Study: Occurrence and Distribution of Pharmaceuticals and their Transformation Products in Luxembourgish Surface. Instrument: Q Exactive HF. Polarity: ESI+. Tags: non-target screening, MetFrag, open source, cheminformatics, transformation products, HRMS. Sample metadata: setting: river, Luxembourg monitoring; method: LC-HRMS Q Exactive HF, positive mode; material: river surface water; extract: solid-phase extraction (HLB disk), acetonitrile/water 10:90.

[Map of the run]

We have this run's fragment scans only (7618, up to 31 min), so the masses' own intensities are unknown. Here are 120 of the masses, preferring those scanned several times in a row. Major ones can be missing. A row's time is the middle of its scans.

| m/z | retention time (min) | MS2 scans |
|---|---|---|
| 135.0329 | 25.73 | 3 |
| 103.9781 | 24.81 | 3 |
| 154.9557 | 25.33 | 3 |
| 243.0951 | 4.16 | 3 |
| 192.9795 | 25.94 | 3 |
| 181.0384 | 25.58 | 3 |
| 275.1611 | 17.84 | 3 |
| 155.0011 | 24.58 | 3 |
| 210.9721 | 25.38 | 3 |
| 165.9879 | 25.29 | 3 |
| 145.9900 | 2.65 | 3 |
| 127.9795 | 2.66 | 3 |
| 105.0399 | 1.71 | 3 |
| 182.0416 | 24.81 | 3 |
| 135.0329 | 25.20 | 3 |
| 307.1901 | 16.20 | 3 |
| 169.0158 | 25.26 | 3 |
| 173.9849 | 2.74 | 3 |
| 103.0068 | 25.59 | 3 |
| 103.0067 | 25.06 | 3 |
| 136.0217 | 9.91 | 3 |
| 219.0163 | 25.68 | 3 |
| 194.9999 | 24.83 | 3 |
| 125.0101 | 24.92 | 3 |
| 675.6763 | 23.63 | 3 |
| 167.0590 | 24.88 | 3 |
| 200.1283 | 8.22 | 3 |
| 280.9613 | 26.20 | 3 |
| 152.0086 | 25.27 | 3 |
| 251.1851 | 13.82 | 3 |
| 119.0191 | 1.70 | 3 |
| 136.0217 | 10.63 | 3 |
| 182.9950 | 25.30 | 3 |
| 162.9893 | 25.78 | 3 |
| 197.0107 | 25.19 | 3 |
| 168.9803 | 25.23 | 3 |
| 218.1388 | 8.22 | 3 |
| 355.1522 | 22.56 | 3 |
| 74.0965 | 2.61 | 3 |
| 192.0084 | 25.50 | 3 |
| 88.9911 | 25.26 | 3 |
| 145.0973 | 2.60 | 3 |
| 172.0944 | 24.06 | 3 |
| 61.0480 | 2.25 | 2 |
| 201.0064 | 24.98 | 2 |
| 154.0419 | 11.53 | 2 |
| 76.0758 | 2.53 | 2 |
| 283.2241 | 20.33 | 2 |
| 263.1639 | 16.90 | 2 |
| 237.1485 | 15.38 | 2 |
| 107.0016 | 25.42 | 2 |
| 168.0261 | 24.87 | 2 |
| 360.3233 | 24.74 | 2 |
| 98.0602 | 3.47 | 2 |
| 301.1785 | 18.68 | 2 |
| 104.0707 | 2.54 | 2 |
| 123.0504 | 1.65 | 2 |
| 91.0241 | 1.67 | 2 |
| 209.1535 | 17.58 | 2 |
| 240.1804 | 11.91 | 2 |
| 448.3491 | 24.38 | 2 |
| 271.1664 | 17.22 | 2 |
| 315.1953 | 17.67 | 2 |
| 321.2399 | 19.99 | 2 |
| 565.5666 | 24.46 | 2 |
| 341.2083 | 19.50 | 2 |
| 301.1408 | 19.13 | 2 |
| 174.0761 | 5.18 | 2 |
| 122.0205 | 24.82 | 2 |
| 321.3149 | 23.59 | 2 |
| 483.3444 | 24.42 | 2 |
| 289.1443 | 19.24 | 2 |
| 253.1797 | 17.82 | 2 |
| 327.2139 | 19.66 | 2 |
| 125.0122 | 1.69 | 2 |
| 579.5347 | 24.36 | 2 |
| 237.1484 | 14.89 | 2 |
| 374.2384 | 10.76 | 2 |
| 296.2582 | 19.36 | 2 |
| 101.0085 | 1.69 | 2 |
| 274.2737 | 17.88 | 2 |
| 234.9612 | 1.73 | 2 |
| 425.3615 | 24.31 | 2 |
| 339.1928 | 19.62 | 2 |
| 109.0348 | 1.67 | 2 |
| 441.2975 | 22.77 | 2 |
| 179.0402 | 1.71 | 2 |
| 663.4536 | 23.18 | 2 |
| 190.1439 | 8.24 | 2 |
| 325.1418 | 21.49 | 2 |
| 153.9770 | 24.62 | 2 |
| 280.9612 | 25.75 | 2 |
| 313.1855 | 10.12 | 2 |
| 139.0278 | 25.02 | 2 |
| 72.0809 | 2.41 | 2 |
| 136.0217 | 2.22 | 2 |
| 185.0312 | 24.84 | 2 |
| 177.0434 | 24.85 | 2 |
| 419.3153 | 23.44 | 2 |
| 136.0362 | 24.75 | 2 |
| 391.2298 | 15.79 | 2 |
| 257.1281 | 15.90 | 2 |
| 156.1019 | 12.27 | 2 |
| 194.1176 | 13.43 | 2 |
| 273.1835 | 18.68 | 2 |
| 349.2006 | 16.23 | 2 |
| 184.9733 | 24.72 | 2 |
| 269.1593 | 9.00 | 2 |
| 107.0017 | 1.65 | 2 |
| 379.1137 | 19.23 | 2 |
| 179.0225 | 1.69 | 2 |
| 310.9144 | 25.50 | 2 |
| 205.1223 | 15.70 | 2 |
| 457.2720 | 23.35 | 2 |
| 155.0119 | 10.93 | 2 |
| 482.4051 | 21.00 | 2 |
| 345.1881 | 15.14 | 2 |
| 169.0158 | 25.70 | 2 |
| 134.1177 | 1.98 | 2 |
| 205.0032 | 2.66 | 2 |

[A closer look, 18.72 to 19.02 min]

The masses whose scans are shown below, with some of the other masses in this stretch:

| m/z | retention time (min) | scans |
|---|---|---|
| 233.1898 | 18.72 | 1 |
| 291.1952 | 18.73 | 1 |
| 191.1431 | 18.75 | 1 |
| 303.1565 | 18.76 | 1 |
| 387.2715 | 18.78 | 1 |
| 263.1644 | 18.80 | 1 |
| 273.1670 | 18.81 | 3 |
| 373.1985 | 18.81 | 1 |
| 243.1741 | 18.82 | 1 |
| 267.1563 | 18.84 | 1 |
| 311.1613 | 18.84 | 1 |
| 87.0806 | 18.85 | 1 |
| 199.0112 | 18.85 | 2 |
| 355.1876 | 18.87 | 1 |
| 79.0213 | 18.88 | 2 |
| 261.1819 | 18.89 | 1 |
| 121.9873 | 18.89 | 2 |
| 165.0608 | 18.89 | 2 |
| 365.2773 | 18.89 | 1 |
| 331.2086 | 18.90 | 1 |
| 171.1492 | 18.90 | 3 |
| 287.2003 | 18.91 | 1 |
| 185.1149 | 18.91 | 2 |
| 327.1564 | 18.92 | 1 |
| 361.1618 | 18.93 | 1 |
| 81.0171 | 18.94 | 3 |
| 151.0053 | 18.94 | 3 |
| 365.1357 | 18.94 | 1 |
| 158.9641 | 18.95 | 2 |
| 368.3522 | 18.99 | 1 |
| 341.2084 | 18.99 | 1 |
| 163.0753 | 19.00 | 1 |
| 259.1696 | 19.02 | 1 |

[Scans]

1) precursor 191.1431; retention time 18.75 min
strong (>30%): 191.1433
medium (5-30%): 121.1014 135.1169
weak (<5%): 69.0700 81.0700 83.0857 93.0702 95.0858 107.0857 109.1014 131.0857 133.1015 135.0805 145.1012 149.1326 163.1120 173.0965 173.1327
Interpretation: The ion is C13H19O+.
Annotated peaks:
  191.1433 precursor
  173.1327 C13H17+ (loss of H2O)
  163.1120 C11H15O+ (loss of C2H4)
  149.1326 C11H17+ (loss of C2H2O)
  145.1012 C11H13+ (loss of C2H6O)
  135.1169 C10H15+ (loss of C3H4O)
  135.0805 C9H11O+ (loss of C4H8)
  133.1015 C10H13+ (loss of C3H6O)
  131.0857 C10H11+ (loss of C3H8O)
  121.1014 C9H13+ (loss of C4H6O)
  109.1014 C8H13+ (loss of C5H6O)
  107.0857 C8H11+ (loss of C5H8O)
  95.0858 C7H11+ (loss of C6H8O)
  93.0702 C7H9+ (loss of C6H10O)
  83.0857 C6H11+ (loss of C7H8O)
  81.0700 C6H9+ (loss of C7H10O)
  69.0700 C5H9+ (loss of C8H10O)

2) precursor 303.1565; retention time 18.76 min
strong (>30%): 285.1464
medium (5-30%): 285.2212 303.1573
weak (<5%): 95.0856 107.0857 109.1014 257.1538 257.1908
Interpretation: The ion is C16H24NaO4+. This ion alone may not settle the call.
Annotated peaks:
  303.1573 precursor
  285.1464 C16H22NaO3+ (loss of H2O)
  109.1014 C8H13+ (loss of C8H11NaO4)
  107.0857 C8H11+ (loss of C8H13NaO4)
  95.0856 C7H11+

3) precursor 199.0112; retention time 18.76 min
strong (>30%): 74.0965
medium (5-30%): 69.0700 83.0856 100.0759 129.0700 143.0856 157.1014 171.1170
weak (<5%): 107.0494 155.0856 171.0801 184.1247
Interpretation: Likely nickel adduct ion: NiC4H13O5+. A better scan would help confirm this.

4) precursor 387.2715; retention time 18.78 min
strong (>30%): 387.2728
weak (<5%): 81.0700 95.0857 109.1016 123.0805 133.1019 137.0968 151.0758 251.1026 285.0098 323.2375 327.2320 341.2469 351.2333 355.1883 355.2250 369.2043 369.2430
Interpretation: Best ion formula, uncertain: C19H40NaO6+. This ion alone may not settle the call.

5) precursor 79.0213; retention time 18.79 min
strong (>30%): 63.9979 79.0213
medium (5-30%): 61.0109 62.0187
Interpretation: [M+H]+ of C2H6OS: Dimethyl sulfoxide, C[S+](C)[O-].
Ranked candidates for C2H6OS [M+H]+:
  0.90 Dimethyl sulfoxide, C[S+](C)[O-]
  0.10 other
Annotated peaks:
  79.0213 precursor
  61.0109 C2H5S+ (loss of H2O)

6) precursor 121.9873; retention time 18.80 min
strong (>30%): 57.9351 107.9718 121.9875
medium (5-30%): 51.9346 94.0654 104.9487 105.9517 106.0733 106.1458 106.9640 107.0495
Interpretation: Likely inorganic or metal-containing ion.

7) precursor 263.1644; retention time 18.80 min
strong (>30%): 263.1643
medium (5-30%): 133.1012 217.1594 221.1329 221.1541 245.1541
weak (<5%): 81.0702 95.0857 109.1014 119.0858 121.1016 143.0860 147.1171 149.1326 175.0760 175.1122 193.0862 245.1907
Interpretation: The ion is C16H23O3+.
Annotated peaks:
  263.1643 precursor
  245.1541 C16H21O2+ (loss of H2O)
  221.1541 C14H21O2+ (loss of C2H2O)
  217.1594 C15H21O+ (loss of CH2O2)
  193.0862 C11H13O3+ (loss of C5H10)
  175.1122 C12H15O+ (loss of C4H8O2)
  175.0760 C11H11O2+ (loss of C5H12O)
  149.1326 C11H17+ (loss of C5H6O3)
  147.1171 C11H15+ (loss of C5H8O3)
  143.0860 C11H11+ (loss of C5H12O3)
  133.1012 C10H13+ (loss of C6H10O3)
  121.1016 C9H13+ (loss of C7H10O3)
  119.0858 C9H11+ (loss of C7H12O3)
  109.1014 C8H13+ (loss of C8H10O3)
  95.0857 C7H11+ (loss of C9H12O3)
  81.0702 C6H9+ (loss of C10H14O3)

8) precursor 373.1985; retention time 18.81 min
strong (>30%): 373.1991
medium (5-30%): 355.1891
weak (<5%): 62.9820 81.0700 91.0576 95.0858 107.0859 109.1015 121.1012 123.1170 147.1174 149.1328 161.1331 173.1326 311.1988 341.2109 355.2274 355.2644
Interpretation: Ion C20H30NaO5+, likely [M+Na]+ of C20H30O5; structure open.
Annotated peaks:
  373.1991 precursor
  355.1891 C20H28NaO4+ (loss of H2O)
  311.1988 C19H28NaO2+ (loss of CH2O3)
  173.1326 C13H17+
  161.1331 C12H17+
  149.1328 C11H17+
  147.1174 C11H15+
  123.1170 C9H15+
  121.1012 C9H13+
  109.1015 C8H13+
  107.0859 C8H11+
  95.0858 C7H11+
  81.0700 C6H9+

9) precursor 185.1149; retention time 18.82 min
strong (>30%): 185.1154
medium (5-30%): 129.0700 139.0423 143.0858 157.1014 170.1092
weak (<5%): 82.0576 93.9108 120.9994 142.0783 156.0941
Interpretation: No confident formula. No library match.

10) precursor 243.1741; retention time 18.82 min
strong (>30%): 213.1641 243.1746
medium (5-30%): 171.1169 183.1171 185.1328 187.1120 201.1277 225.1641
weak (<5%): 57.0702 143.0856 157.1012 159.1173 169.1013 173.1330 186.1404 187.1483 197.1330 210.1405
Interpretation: The ion is C17H23O+.
Annotated peaks:
  243.1746 precursor
  225.1641 C17H21+ (loss of H2O)
  213.1641 C16H21+ (loss of CH2O)
  201.1277 C14H17O+ (loss of C3H6)
  197.1330 C15H17+ (loss of C2H6O)
  187.1483 C14H19+ (loss of C3H4O)
  187.1120 C13H15O+ (loss of C4H8)
  186.1404 C14H18+•
  185.1328 C14H17+ (loss of C3H6O)
  183.1171 C14H15+ (loss of C3H8O)
  173.1330 C13H17+ (loss of C4H6O)
  171.1169 C13H15+ (loss of C4H8O)
  169.1013 C13H13+ (loss of C4H10O)
  159.1173 C12H15+ (loss of C5H8O)
  157.1012 C12H13+ (loss of C5H10O)
  143.0856 C11H11+ (loss of C6H12O)
  57.0702 C4H9+ (loss of C13H14O)

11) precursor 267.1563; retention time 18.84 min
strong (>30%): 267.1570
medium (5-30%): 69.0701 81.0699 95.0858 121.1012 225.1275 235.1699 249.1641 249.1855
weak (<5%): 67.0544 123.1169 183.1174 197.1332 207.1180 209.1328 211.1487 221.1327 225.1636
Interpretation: Best ion formula, uncertain: C13H24NaO4+. This ion alone may not settle the call.

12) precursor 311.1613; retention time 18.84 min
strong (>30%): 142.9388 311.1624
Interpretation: The ion is C18H24NaO3+. This ion alone may not settle the call. Much of the strong signal is not assigned to this ion.

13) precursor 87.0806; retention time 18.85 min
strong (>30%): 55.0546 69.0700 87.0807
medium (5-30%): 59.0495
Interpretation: Ion C5H11O+, likely [M+H]+ of C5H10O; structure open. Class: Organooxygen compounds.
Ranked candidates for C5H10O [M+H]+:
  0.06 Pentanal, CCCCC=O
  0.05 2-Pentanone, CCCC(C)=O
  0.05 Isovaleraldehyde, CC(C)CC=O
  0.84 other
Annotated peaks:
  87.0807 precursor
  69.0700 C5H9+ (loss of H2O)
  59.0495 C3H7O+ (loss of C2H4)
  55.0546 C4H7+ (loss of CH4O)

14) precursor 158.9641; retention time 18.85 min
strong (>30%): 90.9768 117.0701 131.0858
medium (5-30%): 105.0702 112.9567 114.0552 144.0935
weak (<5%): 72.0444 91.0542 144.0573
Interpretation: Likely salt cluster ion.

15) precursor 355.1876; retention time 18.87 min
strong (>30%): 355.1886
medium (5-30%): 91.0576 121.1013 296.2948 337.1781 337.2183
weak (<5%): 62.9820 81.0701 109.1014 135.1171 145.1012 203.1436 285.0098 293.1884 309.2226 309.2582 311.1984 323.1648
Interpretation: Ion C20H28NaO4+, likely [M+Na]+ of C20H28O4; structure open.
Annotated peaks:
  355.1886 precursor
  337.1781 C20H26NaO3+ (loss of H2O)
  311.1984 C19H28NaO2+ (loss of CO2)
  293.1884 C19H26NaO+ (loss of CH2O3)
  203.1436 C14H19O+ (loss of C6H9NaO3)
  145.1012 C11H13+
  135.1171 C10H15+
  121.1013 C9H13+
  109.1014 C8H13+
  81.0701 C6H9+

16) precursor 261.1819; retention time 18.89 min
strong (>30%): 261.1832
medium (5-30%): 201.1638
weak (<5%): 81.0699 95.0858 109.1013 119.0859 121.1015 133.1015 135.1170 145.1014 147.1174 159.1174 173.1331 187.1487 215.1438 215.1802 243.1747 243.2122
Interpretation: Small ions: 135.1170 C10H15+, 121.1015 C9H13+, 109.1013 C8H13+, 95.0858 C7H11+, 81.0699 C6H9+. No confident formula. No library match.

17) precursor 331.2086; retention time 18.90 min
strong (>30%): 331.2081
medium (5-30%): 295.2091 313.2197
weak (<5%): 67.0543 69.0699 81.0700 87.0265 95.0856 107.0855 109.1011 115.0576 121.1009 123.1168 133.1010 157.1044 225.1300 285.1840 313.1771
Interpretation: Small ions: 133.1010 C10H13+, 123.1168 C9H15+, 121.1009 C9H13+, 109.1011 C8H13+, 107.0855 C8H11+, 95.0856 C7H11+, 81.0700 C6H9+, 69.0699 C5H9+, 67.0543 C5H7+. No confident formula. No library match.

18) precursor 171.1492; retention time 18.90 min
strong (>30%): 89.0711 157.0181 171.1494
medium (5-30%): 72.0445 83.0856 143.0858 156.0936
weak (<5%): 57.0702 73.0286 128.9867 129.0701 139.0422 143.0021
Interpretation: [M+H]+ of C9H18N2O; best candidate, uncertain: 3-Cyclohexyl-1,1-dimethylurea, CN(C)C(=O)NC1CCCCC1.
Ranked candidates for C9H18N2O [M+H]+:
  0.51 3-Cyclohexyl-1,1-dimethylurea, CN(C)C(=O)NC1CCCCC1
  0.49 other
Annotated peaks:
  171.1494 precursor
  89.0711 C3H9N2O+ (loss of C6H10)
  83.0856 C6H11+ (loss of C3H8N2O)
  72.0445 C3H6NO+ (loss of C6H13N)
  57.0702 C4H9+ (loss of C5H10N2O)

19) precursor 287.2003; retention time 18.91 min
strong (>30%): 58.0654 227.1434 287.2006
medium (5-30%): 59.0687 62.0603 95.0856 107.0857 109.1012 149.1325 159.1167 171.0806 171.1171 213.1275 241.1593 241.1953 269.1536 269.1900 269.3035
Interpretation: Best ion formula, uncertain: C19H27O2+.

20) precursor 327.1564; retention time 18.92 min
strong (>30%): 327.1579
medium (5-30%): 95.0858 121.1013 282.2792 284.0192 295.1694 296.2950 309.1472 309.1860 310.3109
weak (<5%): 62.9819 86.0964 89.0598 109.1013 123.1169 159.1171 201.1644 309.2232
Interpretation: Mass differences fit H2O to 309.1472. Small ions: 159.1171 C12H15+, 123.1169 C9H15+, 121.1013 C9H13+, 109.1013 C8H13+, 95.0858 C7H11+, 89.0598 C4H9O2+, 86.0964 C5H12N+. No confident formula. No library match.

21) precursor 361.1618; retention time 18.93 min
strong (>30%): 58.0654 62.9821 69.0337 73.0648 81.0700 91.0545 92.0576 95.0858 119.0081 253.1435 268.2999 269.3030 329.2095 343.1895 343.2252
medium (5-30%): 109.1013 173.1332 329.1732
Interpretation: Best ion formula, uncertain: C18H26NaO6+.
Ranked candidates for C18H26O6 [M+Na]+:
  0.24 Trimethylolpropane trimethacrylate, C=C(C)C(=O)OCC(CC)(COC(=O)C(=C)C)COC(=O)C(=C)C
  0.10 2,2-bis[[(E)-but-2-enoyl]oxymethyl]butyl (E)-but-2-enoate, CC=CC(=O)OCC(CC)(COC(=O)C=CC)COC(=O)C=CC
  0.66 other
Annotated peaks:
  253.1435 C14H21O4+ (loss of C4H5NaO2)
  173.1332 C13H17+ (loss of C5H9NaO6)
  109.1013 C8H13+
  95.0858 C7H11+
  91.0545 C7H7+
  81.0700 C6H9+
  73.0648 C4H9O+
  69.0337 C4H5O+

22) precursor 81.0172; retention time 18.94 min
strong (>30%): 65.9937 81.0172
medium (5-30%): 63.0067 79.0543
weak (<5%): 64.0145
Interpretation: Mass differences fit H2O to 63.0067. No confident formula. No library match.

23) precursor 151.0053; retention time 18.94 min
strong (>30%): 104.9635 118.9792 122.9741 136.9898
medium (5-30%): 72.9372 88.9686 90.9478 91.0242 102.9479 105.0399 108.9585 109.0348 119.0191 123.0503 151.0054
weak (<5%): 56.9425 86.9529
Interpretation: Likely iron adduct ion: FeC3H11O3+.

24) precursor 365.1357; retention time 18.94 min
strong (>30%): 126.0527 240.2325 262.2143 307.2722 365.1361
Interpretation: Best ion formula, uncertain: C20H22NaO5+. This ion alone may not settle the call. Much of the strong signal is not assigned to this ion.

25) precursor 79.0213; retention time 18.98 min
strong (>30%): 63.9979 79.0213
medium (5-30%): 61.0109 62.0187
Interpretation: [M+H]+ of C2H6OS: Dimethyl sulfoxide, C[S+](C)[O-].
Ranked candidates for C2H6OS [M+H]+:
  0.90 Dimethyl sulfoxide, C[S+](C)[O-]
  0.10 other
Annotated peaks:
  79.0213 precursor
  61.0109 C2H5S+ (loss of H2O)

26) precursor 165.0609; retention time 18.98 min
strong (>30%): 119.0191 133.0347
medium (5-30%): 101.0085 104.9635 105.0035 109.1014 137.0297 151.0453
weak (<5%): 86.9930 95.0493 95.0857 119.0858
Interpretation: Likely magnesium adduct ion: MgC4H13O5+.

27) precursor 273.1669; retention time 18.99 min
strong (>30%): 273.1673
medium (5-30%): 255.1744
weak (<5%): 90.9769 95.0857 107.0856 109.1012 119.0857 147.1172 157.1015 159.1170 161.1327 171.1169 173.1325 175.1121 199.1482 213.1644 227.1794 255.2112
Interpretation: Small ions: 173.1325 C13H17+, 171.1169 C13H15+, 161.1327 C12H17+, 159.1170 C12H15+, 157.1015 C12H13+, 147.1172 C11H15+, 119.0857 C9H11+, 109.1012 C8H13+, 107.0856 C8H11+, 95.0857 C7H11+. No confident formula. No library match.

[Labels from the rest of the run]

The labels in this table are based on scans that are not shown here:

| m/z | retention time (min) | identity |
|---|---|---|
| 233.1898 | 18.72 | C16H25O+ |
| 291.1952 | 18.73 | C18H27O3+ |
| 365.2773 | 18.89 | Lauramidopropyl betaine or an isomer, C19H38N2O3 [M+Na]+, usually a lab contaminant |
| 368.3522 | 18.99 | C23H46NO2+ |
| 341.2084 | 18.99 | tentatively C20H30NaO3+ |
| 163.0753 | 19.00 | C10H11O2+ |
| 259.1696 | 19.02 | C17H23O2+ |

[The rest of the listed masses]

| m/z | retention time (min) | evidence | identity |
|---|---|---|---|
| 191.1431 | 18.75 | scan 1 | C13H19O+ |
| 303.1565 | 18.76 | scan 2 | probably C16H24NaO4+ |
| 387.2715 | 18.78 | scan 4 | tentatively C19H40NaO6+ |
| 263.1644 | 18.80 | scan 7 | C16H23O3+ |
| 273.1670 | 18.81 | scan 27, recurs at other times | unknown (perhaps background, or a peak's tail) |
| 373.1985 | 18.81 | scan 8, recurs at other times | probably C20H30O5 [M+Na]+ (perhaps background, or a peak's tail) |
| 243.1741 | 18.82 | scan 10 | C17H23O+ |
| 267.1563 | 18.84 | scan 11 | tentatively C13H24NaO4+ |
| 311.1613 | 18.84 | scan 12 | probably C18H24NaO3+ (the spectrum may be mixed) |
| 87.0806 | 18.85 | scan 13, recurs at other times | probably C5H10O [M+H]+ (perhaps background, or a peak's tail) |
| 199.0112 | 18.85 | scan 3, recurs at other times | probably a nickel adduct ion (perhaps background, or a peak's tail) |
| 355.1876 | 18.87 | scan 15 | probably C20H28O4 [M+Na]+ |
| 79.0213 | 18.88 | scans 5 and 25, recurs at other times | Dimethyl sulfoxide, C2H6OS [M+H]+, usually a lab contaminant (perhaps background, or a peak's tail) |
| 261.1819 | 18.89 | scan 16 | unknown |
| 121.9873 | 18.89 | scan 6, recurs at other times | probably an inorganic or metal-containing ion (perhaps background, or a peak's tail) |
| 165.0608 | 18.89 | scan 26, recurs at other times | probably a magnesium adduct ion (perhaps background, or a peak's tail) |
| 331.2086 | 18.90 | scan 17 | unknown |
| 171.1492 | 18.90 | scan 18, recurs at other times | tentatively 3-Cyclohexyl-1,1-dimethylurea, C9H18N2O [M+H]+ (perhaps background, or a peak's tail) |
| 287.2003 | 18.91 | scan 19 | tentatively C19H27O2+ |
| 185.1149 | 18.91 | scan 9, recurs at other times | unknown (perhaps background, or a peak's tail) |
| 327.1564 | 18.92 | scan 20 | unknown |
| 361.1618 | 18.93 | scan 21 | tentatively C18H26NaO6+ |
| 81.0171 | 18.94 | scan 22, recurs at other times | unknown (perhaps background, or a peak's tail) |
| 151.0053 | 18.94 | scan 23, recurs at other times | probably an iron adduct ion (perhaps background, or a peak's tail) |
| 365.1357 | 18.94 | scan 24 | tentatively C20H22NaO5+ (the spectrum may be mixed) |
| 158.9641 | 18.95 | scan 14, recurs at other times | probably a salt cluster ion (perhaps background, or a peak's tail) |